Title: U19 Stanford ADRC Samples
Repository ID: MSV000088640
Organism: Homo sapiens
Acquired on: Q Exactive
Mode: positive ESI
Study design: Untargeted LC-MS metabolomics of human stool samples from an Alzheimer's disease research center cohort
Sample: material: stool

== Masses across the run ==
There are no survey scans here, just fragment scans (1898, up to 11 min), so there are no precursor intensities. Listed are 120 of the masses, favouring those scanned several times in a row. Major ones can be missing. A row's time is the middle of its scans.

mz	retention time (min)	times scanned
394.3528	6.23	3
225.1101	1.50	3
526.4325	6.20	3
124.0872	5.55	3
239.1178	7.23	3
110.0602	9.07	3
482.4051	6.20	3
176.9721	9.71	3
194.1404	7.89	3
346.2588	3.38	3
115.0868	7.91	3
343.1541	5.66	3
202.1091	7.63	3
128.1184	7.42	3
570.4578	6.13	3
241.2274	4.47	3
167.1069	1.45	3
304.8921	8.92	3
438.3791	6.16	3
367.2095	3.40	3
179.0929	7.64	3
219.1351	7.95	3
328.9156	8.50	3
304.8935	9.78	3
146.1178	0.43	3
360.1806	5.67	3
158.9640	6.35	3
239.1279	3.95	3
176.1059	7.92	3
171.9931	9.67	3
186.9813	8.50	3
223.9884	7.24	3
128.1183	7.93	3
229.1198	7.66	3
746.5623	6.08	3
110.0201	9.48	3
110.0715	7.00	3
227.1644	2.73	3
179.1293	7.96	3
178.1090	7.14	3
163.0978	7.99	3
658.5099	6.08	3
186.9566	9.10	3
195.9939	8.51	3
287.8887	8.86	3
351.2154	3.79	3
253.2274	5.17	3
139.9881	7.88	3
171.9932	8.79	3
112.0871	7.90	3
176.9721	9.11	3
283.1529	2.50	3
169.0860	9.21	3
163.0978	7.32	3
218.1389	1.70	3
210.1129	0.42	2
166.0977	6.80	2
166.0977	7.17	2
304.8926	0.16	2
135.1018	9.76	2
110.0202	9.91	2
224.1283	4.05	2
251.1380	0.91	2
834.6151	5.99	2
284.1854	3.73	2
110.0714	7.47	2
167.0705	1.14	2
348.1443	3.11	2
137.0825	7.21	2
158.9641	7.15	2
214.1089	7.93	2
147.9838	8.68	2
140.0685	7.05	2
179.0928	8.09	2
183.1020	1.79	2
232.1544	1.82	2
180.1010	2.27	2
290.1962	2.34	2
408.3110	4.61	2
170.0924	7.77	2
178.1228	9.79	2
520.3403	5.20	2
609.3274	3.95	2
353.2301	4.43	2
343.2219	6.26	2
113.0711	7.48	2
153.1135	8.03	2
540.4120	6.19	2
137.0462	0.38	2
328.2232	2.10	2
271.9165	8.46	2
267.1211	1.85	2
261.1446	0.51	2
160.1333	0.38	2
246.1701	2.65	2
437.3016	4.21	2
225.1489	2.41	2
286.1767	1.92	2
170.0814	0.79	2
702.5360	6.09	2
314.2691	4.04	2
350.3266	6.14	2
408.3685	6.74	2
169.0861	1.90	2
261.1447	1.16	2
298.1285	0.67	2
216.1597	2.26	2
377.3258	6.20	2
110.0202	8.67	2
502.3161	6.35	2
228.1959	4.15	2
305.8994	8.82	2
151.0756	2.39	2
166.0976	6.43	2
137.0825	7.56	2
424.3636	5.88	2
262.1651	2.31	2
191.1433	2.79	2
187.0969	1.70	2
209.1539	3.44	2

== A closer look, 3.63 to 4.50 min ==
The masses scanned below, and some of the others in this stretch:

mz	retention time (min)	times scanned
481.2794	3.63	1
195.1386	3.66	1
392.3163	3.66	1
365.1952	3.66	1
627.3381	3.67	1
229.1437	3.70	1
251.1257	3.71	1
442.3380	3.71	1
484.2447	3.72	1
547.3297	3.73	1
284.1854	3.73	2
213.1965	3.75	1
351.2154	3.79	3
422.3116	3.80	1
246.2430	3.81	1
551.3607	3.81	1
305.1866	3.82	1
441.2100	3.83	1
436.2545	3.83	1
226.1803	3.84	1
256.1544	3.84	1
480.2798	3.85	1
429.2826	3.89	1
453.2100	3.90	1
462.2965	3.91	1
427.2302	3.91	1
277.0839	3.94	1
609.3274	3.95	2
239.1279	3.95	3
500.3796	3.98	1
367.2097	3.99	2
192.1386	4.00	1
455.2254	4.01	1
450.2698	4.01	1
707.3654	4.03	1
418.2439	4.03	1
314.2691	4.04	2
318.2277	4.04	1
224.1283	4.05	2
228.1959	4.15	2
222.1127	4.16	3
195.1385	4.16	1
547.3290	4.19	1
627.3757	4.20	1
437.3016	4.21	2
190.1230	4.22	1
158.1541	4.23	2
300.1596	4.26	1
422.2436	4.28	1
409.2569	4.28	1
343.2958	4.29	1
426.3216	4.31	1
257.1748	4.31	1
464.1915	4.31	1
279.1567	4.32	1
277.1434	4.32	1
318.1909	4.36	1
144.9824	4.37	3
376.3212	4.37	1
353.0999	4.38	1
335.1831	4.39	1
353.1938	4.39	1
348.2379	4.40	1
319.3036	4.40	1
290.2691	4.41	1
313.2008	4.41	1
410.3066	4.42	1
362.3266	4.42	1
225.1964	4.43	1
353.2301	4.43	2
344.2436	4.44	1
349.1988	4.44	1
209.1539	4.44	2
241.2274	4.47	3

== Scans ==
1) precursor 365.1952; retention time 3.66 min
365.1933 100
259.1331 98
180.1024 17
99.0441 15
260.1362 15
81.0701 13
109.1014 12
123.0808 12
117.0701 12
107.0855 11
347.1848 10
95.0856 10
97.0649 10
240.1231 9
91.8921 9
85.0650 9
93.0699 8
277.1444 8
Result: Losses from the precursor: H2O to 347.1848. Fragments with one fitting formula: 123.0808 C8H11O+, 117.0701 C9H9+, 109.1014 C8H13+, 107.0855 C8H11+, 95.0856 C7H11+, 93.0699 C7H9+, 85.0650 C5H9O+, 81.0701 C6H9+.

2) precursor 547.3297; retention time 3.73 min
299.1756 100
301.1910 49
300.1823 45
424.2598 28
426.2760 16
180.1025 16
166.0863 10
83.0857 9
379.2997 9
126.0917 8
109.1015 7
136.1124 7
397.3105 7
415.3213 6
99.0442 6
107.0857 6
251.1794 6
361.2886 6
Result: Best ion formula, uncertain: C32H43N4O4+.
Fragment ions: 426.2760: C25H36N3O3+; 424.2598: C25H34N3O3+; 379.2997: C27H39O+; 361.2886: C27H37+; 301.1910: C18H25N2O2+; 300.1823: C18H24N2O2+•; 299.1756: C18H23N2O2+; 251.1794: C19H23+; 180.1025: C10H14NO2+; 166.0863: C9H12NO2+; 136.1124: C9H14N+; 126.0917: C7H12NO+; 109.1015: C8H13+; 107.0857: C8H11+; 99.0442: C5H7O2+; 83.0857: C6H11+

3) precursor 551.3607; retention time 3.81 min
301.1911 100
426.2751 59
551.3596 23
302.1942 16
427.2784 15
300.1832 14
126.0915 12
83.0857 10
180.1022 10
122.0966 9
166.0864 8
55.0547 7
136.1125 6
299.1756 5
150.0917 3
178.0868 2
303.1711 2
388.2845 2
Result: Best ion formula, uncertain: C32H47N4O4+.
Fragment ions: 551.3596: precursor; 426.2751: C25H36N3O3+; 301.1911: C18H25N2O2+; 300.1832: C18H24N2O2+•; 299.1756: C18H23N2O2+; 180.1022: C10H14NO2+; 166.0864: C9H12NO2+; 136.1125: C9H14N+; 126.0915: C7H12NO+; 122.0966: C8H12N+; 83.0857: C6H11+; 55.0547: C4H7+

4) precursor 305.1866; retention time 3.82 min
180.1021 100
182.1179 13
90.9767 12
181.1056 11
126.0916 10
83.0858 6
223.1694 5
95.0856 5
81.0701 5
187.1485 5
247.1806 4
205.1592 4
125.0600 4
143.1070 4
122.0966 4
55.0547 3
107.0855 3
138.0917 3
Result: Candidate ion formulas, none certain: C17H25N2O3+ 0.32. Fragments with one fitting formula: 126.0916 C7H12NO+, 83.0858 C6H11+.

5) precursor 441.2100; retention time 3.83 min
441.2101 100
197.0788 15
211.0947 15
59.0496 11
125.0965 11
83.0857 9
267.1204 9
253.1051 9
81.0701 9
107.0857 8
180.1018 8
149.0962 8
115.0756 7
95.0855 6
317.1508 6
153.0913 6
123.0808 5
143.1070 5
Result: C20H34NaO9+; most likely C20H34O9 as [M+Na]+. No structure assigned.
Fragment ions: 441.2101: precursor; 267.1204: C12H20NaO5+; 253.1051: C11H18NaO5+; 211.0947: C9H16NaO4+; 197.0788: C8H14NaO4+; 153.0913: C9H13O2+; 149.0962: C10H13O+; 143.1070: C8H15O2+; 125.0965: C8H13O+; 123.0808: C8H11O+; 115.0756: C6H11O2+; 107.0857: C8H11+; 95.0855: C7H11+; 83.0857: C6H11+; 81.0701: C6H9+; 59.0496: C3H7O+

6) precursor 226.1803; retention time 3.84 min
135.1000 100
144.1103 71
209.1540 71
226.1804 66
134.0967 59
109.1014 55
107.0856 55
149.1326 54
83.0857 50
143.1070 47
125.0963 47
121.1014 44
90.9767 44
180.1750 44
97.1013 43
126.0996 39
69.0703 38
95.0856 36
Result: Best ion formula, uncertain: C13H24NO2+.
Fragment ions: 226.1804: precursor; 209.1540: C13H21O2+ (NH3 lost); 180.1750: C12H22N+ (CH2O2 lost); 149.1326: C11H17+ (C2H7NO2 lost); 143.1070: C8H15O2+ (C5H9N lost); 125.0963: C8H13O+; 121.1014: C9H13+; 109.1014: C8H13+; 107.0856: C8H11+; 97.1013: C7H13+; 95.0856: C7H11+; 83.0857: C6H11+; 69.0703: C5H9+

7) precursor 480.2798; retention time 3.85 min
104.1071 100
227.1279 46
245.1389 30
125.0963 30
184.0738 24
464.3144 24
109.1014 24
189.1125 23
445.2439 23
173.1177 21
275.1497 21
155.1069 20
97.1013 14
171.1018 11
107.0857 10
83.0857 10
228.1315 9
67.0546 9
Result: Candidate ion formulas, none certain: C22H42NO10+ 0.66. Under C22H42NO10+: peaks explained: 445.2439 C22H37O9+, 275.1497 C13H23O6+, 245.1389 C12H21O5+, 227.1279 C12H19O4+, 189.1125 C9H17O4+, 173.1177 C9H17O3+, 171.1018 C9H15O3+, 155.1069 C9H15O2+, 125.0963 C8H13O+, 109.1014 C8H13+, 107.0857 C8H11+, 97.1013 C7H13+, 83.0857 C6H11+, 67.0546 C5H7+. Losses from the precursor: H2O + NH3 to 445.2439.

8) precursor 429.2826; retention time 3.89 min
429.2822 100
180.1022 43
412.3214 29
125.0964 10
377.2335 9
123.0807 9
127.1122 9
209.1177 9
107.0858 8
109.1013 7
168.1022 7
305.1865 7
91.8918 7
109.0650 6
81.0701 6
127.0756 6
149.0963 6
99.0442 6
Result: Best ion formula, uncertain: C21H42NaO7+. Another ion of the same compound would help confirm this.
Fragment ions: 429.2822: precursor; 209.1177: C12H17O3+; 149.0963: C10H13O+; 127.1122: C8H15O+; 127.0756: C7H11O2+; 125.0964: C8H13O+; 123.0807: C8H11O+; 109.1013: C8H13+; 109.0650: C7H9O+; 107.0858: C8H11+; 99.0442: C5H7O2+; 81.0701: C6H9+

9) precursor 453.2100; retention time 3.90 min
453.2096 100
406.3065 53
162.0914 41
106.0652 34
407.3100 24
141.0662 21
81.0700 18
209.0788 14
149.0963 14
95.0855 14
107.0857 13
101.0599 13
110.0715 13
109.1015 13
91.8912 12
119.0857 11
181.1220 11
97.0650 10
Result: Fragments with one fitting formula: 141.0662 C6H9N2O2+, 119.0857 C9H11+, 109.1015 C8H13+, 107.0857 C8H11+, 106.0652 C7H8N+, 101.0599 C5H9O2+, 95.0855 C7H11+, 81.0700 C6H9+.

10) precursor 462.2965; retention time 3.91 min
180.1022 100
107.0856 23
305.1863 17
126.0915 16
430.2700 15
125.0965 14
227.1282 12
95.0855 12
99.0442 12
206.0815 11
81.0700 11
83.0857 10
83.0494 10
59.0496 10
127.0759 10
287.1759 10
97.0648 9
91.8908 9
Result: Candidate ion formulas, none certain: C25H40N3O5+ 0.27; C23H45NO6P+ 0.11. Losses from the precursor: CH4O to 430.2700. Fragments with one fitting formula: 127.0759 C7H11O2+, 125.0965 C8H13O+, 107.0856 C8H11+, 95.0855 C7H11+, 83.0857 C6H11+, 83.0494 C5H7O+, 81.0700 C6H9+, 59.0496 C3H7O+.

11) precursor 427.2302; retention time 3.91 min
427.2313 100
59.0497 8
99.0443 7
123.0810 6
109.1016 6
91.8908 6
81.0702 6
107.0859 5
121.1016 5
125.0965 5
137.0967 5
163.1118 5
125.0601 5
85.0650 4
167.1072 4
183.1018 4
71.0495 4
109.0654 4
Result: Best ion formula, uncertain: C20H36NaO8+. This scan alone may not settle the call.
Fragment ions: 427.2313: precursor; 183.1018: C10H15O3+; 167.1072: C10H15O2+; 163.1118: C11H15O+; 137.0967: C9H13O+; 125.0965: C8H13O+; 125.0601: C7H9O2+; 123.0810: C8H11O+; 121.1016: C9H13+; 109.1016: C8H13+; 109.0654: C7H9O+; 107.0859: C8H11+; 99.0443: C5H7O2+; 85.0650: C5H9O+; 81.0702: C6H9+; 71.0495: C4H7O+; 59.0497: C3H7O+

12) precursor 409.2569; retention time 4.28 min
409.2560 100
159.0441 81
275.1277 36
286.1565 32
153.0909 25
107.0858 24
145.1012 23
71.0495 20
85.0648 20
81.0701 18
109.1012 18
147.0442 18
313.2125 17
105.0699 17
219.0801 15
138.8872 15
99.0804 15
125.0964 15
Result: Fragments with one fitting formula: 145.1012 C11H13+, 125.0964 C8H13O+, 109.1012 C8H13+, 107.0858 C8H11+, 105.0699 C8H9+, 81.0701 C6H9+, 71.0495 C4H7O+.

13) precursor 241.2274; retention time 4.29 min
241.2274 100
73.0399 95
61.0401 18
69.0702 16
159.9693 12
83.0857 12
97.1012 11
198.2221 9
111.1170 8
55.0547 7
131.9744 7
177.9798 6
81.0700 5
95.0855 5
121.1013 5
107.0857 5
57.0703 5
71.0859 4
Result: Best ion formula, uncertain: C14H29N2O+.
Fragment ions: 241.2274: precursor; 198.2221: C13H28N+ (HNCO lost); 121.1013: C9H13+; 111.1170: C8H15+; 107.0857: C8H11+; 97.1012: C7H13+; 95.0855: C7H11+; 83.0857: C6H11+; 81.0700: C6H9+; 73.0399: C2H5N2O+; 71.0859: C5H11+; 69.0702: C5H9+; 57.0703: C4H9+; 55.0547: C4H7+

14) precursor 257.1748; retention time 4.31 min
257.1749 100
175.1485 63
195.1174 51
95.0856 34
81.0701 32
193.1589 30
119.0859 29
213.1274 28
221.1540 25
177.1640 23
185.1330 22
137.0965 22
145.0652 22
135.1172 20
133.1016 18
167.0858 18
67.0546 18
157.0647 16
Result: Tentatively the lipid FA 14:2;O2 (C14H24O4, [M+H]+).
Fragment ions: 257.1749: precursor; 221.1540: C14H21O2+ (2 H2O lost); 193.1589: C13H21O+ (CH2O2 + H2O lost); 185.1330: C14H17+; 177.1640: C13H21+ (CH4O4 lost); 175.1485: C13H19+; 137.0965: C9H13O+; 135.1172: C10H15+; 133.1016: C10H13+; 119.0859: C9H11+; 95.0856: C7H11+; 81.0701: C6H9+; 67.0546: C5H7+

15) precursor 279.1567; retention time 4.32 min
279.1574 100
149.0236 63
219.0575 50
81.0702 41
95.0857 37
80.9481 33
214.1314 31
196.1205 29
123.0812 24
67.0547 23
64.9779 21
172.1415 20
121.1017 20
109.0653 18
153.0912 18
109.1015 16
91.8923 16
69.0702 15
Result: Elutes with scan 14, and the two masses fit one molecule, C14H24O4, as [M+H]+ there and [M+Na]+ here. That would make the ion C14H24NaO4+.

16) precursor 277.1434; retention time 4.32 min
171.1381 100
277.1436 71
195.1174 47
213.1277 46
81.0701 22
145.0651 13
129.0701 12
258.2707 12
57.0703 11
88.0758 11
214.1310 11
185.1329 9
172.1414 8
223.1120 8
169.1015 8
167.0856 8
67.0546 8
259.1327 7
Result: Composition C16H21O4+; not identified further.
Fragment ions: 277.1436: precursor; 259.1327: C16H19O3+ (H2O lost); 223.1120: C16H15O+ (3 H2O lost); 213.1277: C15H17O+ (CH2O2 + H2O lost); 195.1174: C15H15+; 185.1329: C14H17+ (C2H4O4 lost); 169.1015: C13H13+; 167.0856: C13H11+; 145.0651: C10H9O+; 129.0701: C10H9+; 81.0701: C6H9+; 67.0546: C5H7+; 57.0703: C4H9+

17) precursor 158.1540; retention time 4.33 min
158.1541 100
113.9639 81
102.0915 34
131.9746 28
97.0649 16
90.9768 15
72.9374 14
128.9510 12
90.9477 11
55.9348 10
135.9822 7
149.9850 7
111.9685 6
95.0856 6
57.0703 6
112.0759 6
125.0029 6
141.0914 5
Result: Best ion formula, uncertain: C9H20NO+. Some main peaks are unassigned, so the spectrum may be mixed.

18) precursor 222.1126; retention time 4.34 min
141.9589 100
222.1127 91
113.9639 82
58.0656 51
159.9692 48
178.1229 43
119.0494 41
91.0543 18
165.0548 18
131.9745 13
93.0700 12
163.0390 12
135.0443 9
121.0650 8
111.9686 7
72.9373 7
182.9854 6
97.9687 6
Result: Best ion formula, uncertain: C12H16NO3+.

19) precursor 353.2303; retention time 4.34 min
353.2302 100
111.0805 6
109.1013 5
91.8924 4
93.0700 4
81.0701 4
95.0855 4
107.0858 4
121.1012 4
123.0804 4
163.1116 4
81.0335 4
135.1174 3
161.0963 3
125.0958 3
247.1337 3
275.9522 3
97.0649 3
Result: Best ion formula, uncertain: C18H34NaO5+. Another ion of the same compound would help confirm this.
Fragment ions: 353.2302: precursor; 163.1116: C11H15O+; 161.0963: C11H13O+; 135.1174: C10H15+; 125.0958: C8H13O+; 123.0804: C8H11O+; 121.1012: C9H13+; 111.0805: C7H11O+; 109.1013: C8H13+; 107.0858: C8H11+; 97.0649: C6H9O+; 95.0855: C7H11+; 93.0700: C7H9+; 81.0701: C6H9+; 81.0335: C5H5O+

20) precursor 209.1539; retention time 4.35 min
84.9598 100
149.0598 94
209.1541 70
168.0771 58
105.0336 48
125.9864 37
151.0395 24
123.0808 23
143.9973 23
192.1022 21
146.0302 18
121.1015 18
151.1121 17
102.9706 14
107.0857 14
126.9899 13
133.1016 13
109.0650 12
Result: Composition C13H21O2+; not identified further. This scan alone may not settle the call. Some main peaks are unassigned, so the spectrum may be mixed.

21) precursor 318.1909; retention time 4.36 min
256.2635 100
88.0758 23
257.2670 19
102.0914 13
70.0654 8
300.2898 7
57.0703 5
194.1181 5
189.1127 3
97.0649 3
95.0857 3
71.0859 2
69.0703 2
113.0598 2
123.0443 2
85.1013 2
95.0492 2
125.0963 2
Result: Best ion formula, uncertain: C15H28NO6+. The call may need more than this one scan.

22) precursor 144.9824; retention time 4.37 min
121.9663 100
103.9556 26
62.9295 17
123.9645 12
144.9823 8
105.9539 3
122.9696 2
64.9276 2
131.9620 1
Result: Reads as inorganic or metal-containing ion.

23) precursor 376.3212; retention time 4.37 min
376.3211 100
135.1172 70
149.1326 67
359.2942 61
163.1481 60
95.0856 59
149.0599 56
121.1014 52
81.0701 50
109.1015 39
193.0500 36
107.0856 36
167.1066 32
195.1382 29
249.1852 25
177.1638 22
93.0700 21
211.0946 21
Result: Composition C24H42NO2+; not identified further. Likely class: Steroids and steroid derivatives.
Fragment ions: 376.3211: precursor; 359.2942: C24H39O2+ (NH3 lost); 249.1852: C16H25O2+; 195.1382: C12H19O2+; 177.1638: C13H21+; 167.1066: C10H15O2+; 163.1481: C12H19+; 149.1326: C11H17+; 149.0599: C9H9O2+; 135.1172: C10H15+; 121.1014: C9H13+; 109.1015: C8H13+; 107.0856: C8H11+; 95.0856: C7H11+; 93.0700: C7H9+; 81.0701: C6H9+

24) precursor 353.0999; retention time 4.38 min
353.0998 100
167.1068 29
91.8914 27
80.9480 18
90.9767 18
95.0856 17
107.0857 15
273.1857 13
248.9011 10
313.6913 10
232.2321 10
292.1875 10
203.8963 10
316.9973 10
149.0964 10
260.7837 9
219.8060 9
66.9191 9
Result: Best ion formula, uncertain: C18H18NaO6+. This scan alone may not settle the call.

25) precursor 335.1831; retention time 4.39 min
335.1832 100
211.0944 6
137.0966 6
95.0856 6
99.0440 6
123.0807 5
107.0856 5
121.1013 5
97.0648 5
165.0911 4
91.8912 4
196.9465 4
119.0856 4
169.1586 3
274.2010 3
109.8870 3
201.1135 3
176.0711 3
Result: Tentatively Arteether, CCOC1OC2OC3(C)CCC4C(C)CCC(C1C)C24OO3 (C17H28O5, [M+Na]+).
Fragment ions: 335.1832: precursor; 211.0944: C9H16NaO4+; 201.1135: C10H17O4+; 169.1586: C11H21O+; 165.0911: C10H13O2+; 137.0966: C9H13O+; 123.0807: C8H11O+; 121.1013: C9H13+; 119.0856: C9H11+; 107.0856: C8H11+; 99.0440: C5H7O2+; 97.0648: C6H9O+; 95.0856: C7H11+
Chance of each structure for C17H28O5 [M+Na]+: 57% Arteether, CCOC1OC2OC3(C)CCC4C(C)CCC(C1C)C24OO3; 43% something else

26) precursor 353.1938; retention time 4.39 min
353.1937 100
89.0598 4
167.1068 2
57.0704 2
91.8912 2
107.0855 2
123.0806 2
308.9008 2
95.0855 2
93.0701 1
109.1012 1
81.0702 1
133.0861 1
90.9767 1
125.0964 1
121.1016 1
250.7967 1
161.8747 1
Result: C17H30NaO6+; most likely C17H30O6 as [M+Na]+. No structure assigned. Likely class: Fatty Acyls. Another ion of the same compound would help confirm this.
Fragment ions: 353.1937: precursor; 167.1068: C10H15O2+; 133.0861: C6H13O3+; 125.0964: C8H13O+; 123.0806: C8H11O+; 121.1016: C9H13+; 109.1012: C8H13+; 107.0855: C8H11+; 95.0855: C7H11+; 93.0701: C7H9+; 89.0598: C4H9O2+; 81.0702: C6H9+; 57.0704: C4H9+

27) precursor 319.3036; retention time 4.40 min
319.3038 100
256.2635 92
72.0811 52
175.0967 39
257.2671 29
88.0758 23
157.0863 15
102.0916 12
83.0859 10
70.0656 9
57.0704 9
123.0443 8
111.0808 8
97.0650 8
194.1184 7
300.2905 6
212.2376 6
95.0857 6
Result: Composition C18H40NO3+; not identified further. What was isolated is the M+1 isotope of that ion.

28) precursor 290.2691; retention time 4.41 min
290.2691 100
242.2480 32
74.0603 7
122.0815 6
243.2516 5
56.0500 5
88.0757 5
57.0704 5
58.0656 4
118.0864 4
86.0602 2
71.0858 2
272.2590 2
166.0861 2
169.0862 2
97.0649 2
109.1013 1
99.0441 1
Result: C16H36NO3+; most likely C16H35NO3 as [M+H]+. No structure assigned.
Fragment ions: 290.2691: precursor; 272.2590: C16H34NO2+ (H2O lost); 242.2480: C15H32NO+ (CH4O2 lost); 122.0815: C4H12NO3+; 118.0864: C5H12NO2+; 97.0649: C6H9O+; 88.0757: C4H10NO+; 86.0602: C4H8NO+; 74.0603: C3H8NO+; 71.0858: C5H11+; 58.0656: C3H8N+; 57.0704: C4H9+; 56.0500: C3H6N+
Chance of each structure for C16H35NO3 [M+H]+: 49% N,N-bis(2-hydroxyethyl)dodecan-1-amine oxide, CCCCCCCCCCCC[N+]([O-])(CCO)CCO; 51% something else

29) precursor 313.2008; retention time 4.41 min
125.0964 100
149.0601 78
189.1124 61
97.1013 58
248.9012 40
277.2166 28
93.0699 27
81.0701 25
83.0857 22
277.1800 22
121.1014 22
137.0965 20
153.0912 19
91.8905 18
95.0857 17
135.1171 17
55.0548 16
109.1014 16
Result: Comes out with scan 25, and the two masses fit one molecule, C17H28O5, as [M+Na]+ there and [M+H]+ here. That would make the ion C17H29O5+.
Fragment ions: 277.1800: C17H25O3+ (2 H2O lost); 189.1124: C9H17O4+; 153.0912: C9H13O2+; 149.0601: C9H9O2+; 137.0965: C9H13O+; 135.1171: C10H15+; 125.0964: C8H13O+; 121.1014: C9H13+; 109.1014: C8H13+; 97.1013: C7H13+; 95.0857: C7H11+; 93.0699: C7H9+; 83.0857: C6H11+; 81.0701: C6H9+; 55.0548: C4H7+

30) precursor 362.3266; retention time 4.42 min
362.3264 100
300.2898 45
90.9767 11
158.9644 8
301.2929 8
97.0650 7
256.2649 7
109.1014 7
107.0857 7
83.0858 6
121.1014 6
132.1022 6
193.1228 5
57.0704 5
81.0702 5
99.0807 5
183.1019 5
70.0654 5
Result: Best ion formula, uncertain: C20H44NO4+.
Fragment ions: 362.3264: precursor; 300.2898: C18H38NO2+ (C2H6O2 lost); 256.2649: C16H34NO+; 132.1022: C6H14NO2+; 121.1014: C9H13+; 109.1014: C8H13+; 107.0857: C8H11+; 99.0807: C6H11O+; 97.0650: C6H9O+; 83.0858: C6H11+; 81.0702: C6H9+; 70.0654: C4H8N+; 57.0704: C4H9+
Chance of each structure: 18% 2-[hexadecyl(2-hydroxyethoxy)amino]oxyethanol, CCCCCCCCCCCCCCCCN(OCCO)OCCO as [M+H]+; 5% Solutol HS 15, CCCCCCC(O)CCCCCCCCCCC(=O)OCCO as [M+NH4]+; 4% 8,10-dimethoxyoctadecanoic acid, CCCCCCCCC(CC(CCCCCCC(=O)O)OC)OC as [M+NH4]+; 73% something else

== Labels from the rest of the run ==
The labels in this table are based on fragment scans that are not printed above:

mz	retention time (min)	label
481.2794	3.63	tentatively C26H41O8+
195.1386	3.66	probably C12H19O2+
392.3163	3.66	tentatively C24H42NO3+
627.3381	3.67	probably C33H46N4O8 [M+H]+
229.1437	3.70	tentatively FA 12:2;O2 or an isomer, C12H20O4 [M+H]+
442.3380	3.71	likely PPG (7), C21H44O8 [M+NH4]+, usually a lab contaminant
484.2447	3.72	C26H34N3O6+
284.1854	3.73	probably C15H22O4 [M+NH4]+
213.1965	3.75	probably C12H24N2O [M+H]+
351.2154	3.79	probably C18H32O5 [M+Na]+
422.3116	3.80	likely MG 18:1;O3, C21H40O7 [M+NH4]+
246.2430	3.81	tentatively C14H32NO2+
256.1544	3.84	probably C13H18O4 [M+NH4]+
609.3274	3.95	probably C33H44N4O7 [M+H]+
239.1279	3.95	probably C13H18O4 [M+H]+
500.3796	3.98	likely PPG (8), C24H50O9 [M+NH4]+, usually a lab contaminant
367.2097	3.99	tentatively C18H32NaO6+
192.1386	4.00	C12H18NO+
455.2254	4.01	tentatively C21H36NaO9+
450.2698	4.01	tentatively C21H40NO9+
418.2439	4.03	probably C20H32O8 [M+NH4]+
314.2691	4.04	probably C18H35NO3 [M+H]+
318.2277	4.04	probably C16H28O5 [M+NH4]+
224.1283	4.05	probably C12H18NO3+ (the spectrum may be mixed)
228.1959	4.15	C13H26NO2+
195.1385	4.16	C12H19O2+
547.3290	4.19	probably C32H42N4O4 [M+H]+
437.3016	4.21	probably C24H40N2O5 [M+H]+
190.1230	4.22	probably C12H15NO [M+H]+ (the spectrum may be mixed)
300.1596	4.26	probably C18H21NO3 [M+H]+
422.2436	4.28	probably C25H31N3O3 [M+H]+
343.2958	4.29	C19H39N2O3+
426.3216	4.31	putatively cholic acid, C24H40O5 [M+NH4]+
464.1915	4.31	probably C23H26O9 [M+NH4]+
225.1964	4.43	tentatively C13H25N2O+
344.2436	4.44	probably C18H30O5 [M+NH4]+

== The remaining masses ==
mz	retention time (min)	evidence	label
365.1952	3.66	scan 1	not assigned
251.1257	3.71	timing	probably [M+Na]+ of the molecule that gives 229.1437 (tentatively FA 12:2;O2 or an isomer)
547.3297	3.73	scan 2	tentatively C32H43N4O4+
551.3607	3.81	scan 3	tentatively C32H47N4O4+
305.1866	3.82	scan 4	not assigned
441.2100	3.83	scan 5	probably C20H34O9 [M+Na]+
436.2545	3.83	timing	probably [M+NH4]+ of the molecule that gives 441.2100 (C20H34O9)
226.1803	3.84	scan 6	tentatively C13H24NO2+
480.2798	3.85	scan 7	not assigned
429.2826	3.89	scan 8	tentatively C21H42NaO7+
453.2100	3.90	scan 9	not assigned
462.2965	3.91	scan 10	not assigned
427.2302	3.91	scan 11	tentatively C20H36NaO8+
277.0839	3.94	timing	probably [M+K]+ of the molecule that gives 239.1279 (C13H18O4)
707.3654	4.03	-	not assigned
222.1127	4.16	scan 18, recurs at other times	tentatively C12H16NO3+ (perhaps background, or a peak's tail)
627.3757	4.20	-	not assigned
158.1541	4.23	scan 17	tentatively C9H20NO+ (the spectrum may be mixed)
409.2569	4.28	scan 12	not assigned
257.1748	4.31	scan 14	tentatively FA 14:2;O2, C14H24O4 [M+H]+
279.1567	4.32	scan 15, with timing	probably [M+Na]+ of the molecule that gives 257.1748 (tentatively FA 14:2;O2)
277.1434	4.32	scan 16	C16H21O4+
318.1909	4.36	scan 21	tentatively C15H28NO6+
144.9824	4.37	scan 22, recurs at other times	probably an inorganic or metal-containing ion (perhaps background, or a peak's tail)
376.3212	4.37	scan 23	C24H42NO2+
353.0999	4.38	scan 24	tentatively C18H18NaO6+
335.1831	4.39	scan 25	tentatively Arteether, C17H28O5 [M+Na]+
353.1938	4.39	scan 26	probably C17H30O6 [M+Na]+
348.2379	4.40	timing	probably [M+NH4]+ of the molecule that gives 353.1938 (C17H30O6)
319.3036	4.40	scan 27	perhaps an isotope peak of C18H40NO3+
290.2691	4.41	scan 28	probably C16H35NO3 [M+H]+
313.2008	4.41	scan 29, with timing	probably [M+H]+ of the molecule that gives 335.1831 (tentatively Arteether)
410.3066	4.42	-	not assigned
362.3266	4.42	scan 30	tentatively C20H44NO4+
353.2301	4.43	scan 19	tentatively C18H34NaO5+
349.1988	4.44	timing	probably [M+Na]+ of the molecule that gives 344.2436 (C18H30O5)
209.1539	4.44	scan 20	probably C13H21O2+ (the spectrum may be mixed)
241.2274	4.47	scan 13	tentatively C14H29N2O+

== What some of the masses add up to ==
- At 3.70 min, 2 masses probably come from one molecule, tentatively FA 12:2;O2 or an isomer (C12H20O4): 229.1437 [M+H]+ and 251.1257 [M+Na]+.
- At 3.83 min, 2 masses probably come from one molecule, C20H34O9: 441.2100 [M+Na]+ and 436.2545 [M+NH4]+.
- At 3.95 min, 2 masses probably come from one molecule, C13H18O4: 239.1279 [M+H]+ and 277.0839 [M+K]+.
- At 4.31 min, 2 masses probably come from one molecule, tentatively FA 14:2;O2 (C14H24O4): 257.1748 [M+H]+ and 279.1567 [M+Na]+.
- At 4.39 min, 2 masses probably come from one molecule, tentatively Arteether (C17H28O5): 335.1831 [M+Na]+ and 313.2008 [M+H]+.
- At 4.39 min, 2 masses probably come from one molecule, C17H30O6: 353.1938 [M+Na]+ and 348.2379 [M+NH4]+.
- At 4.44 min, 2 masses probably come from one molecule, C18H30O5: 344.2436 [M+NH4]+ and 349.1988 [M+Na]+.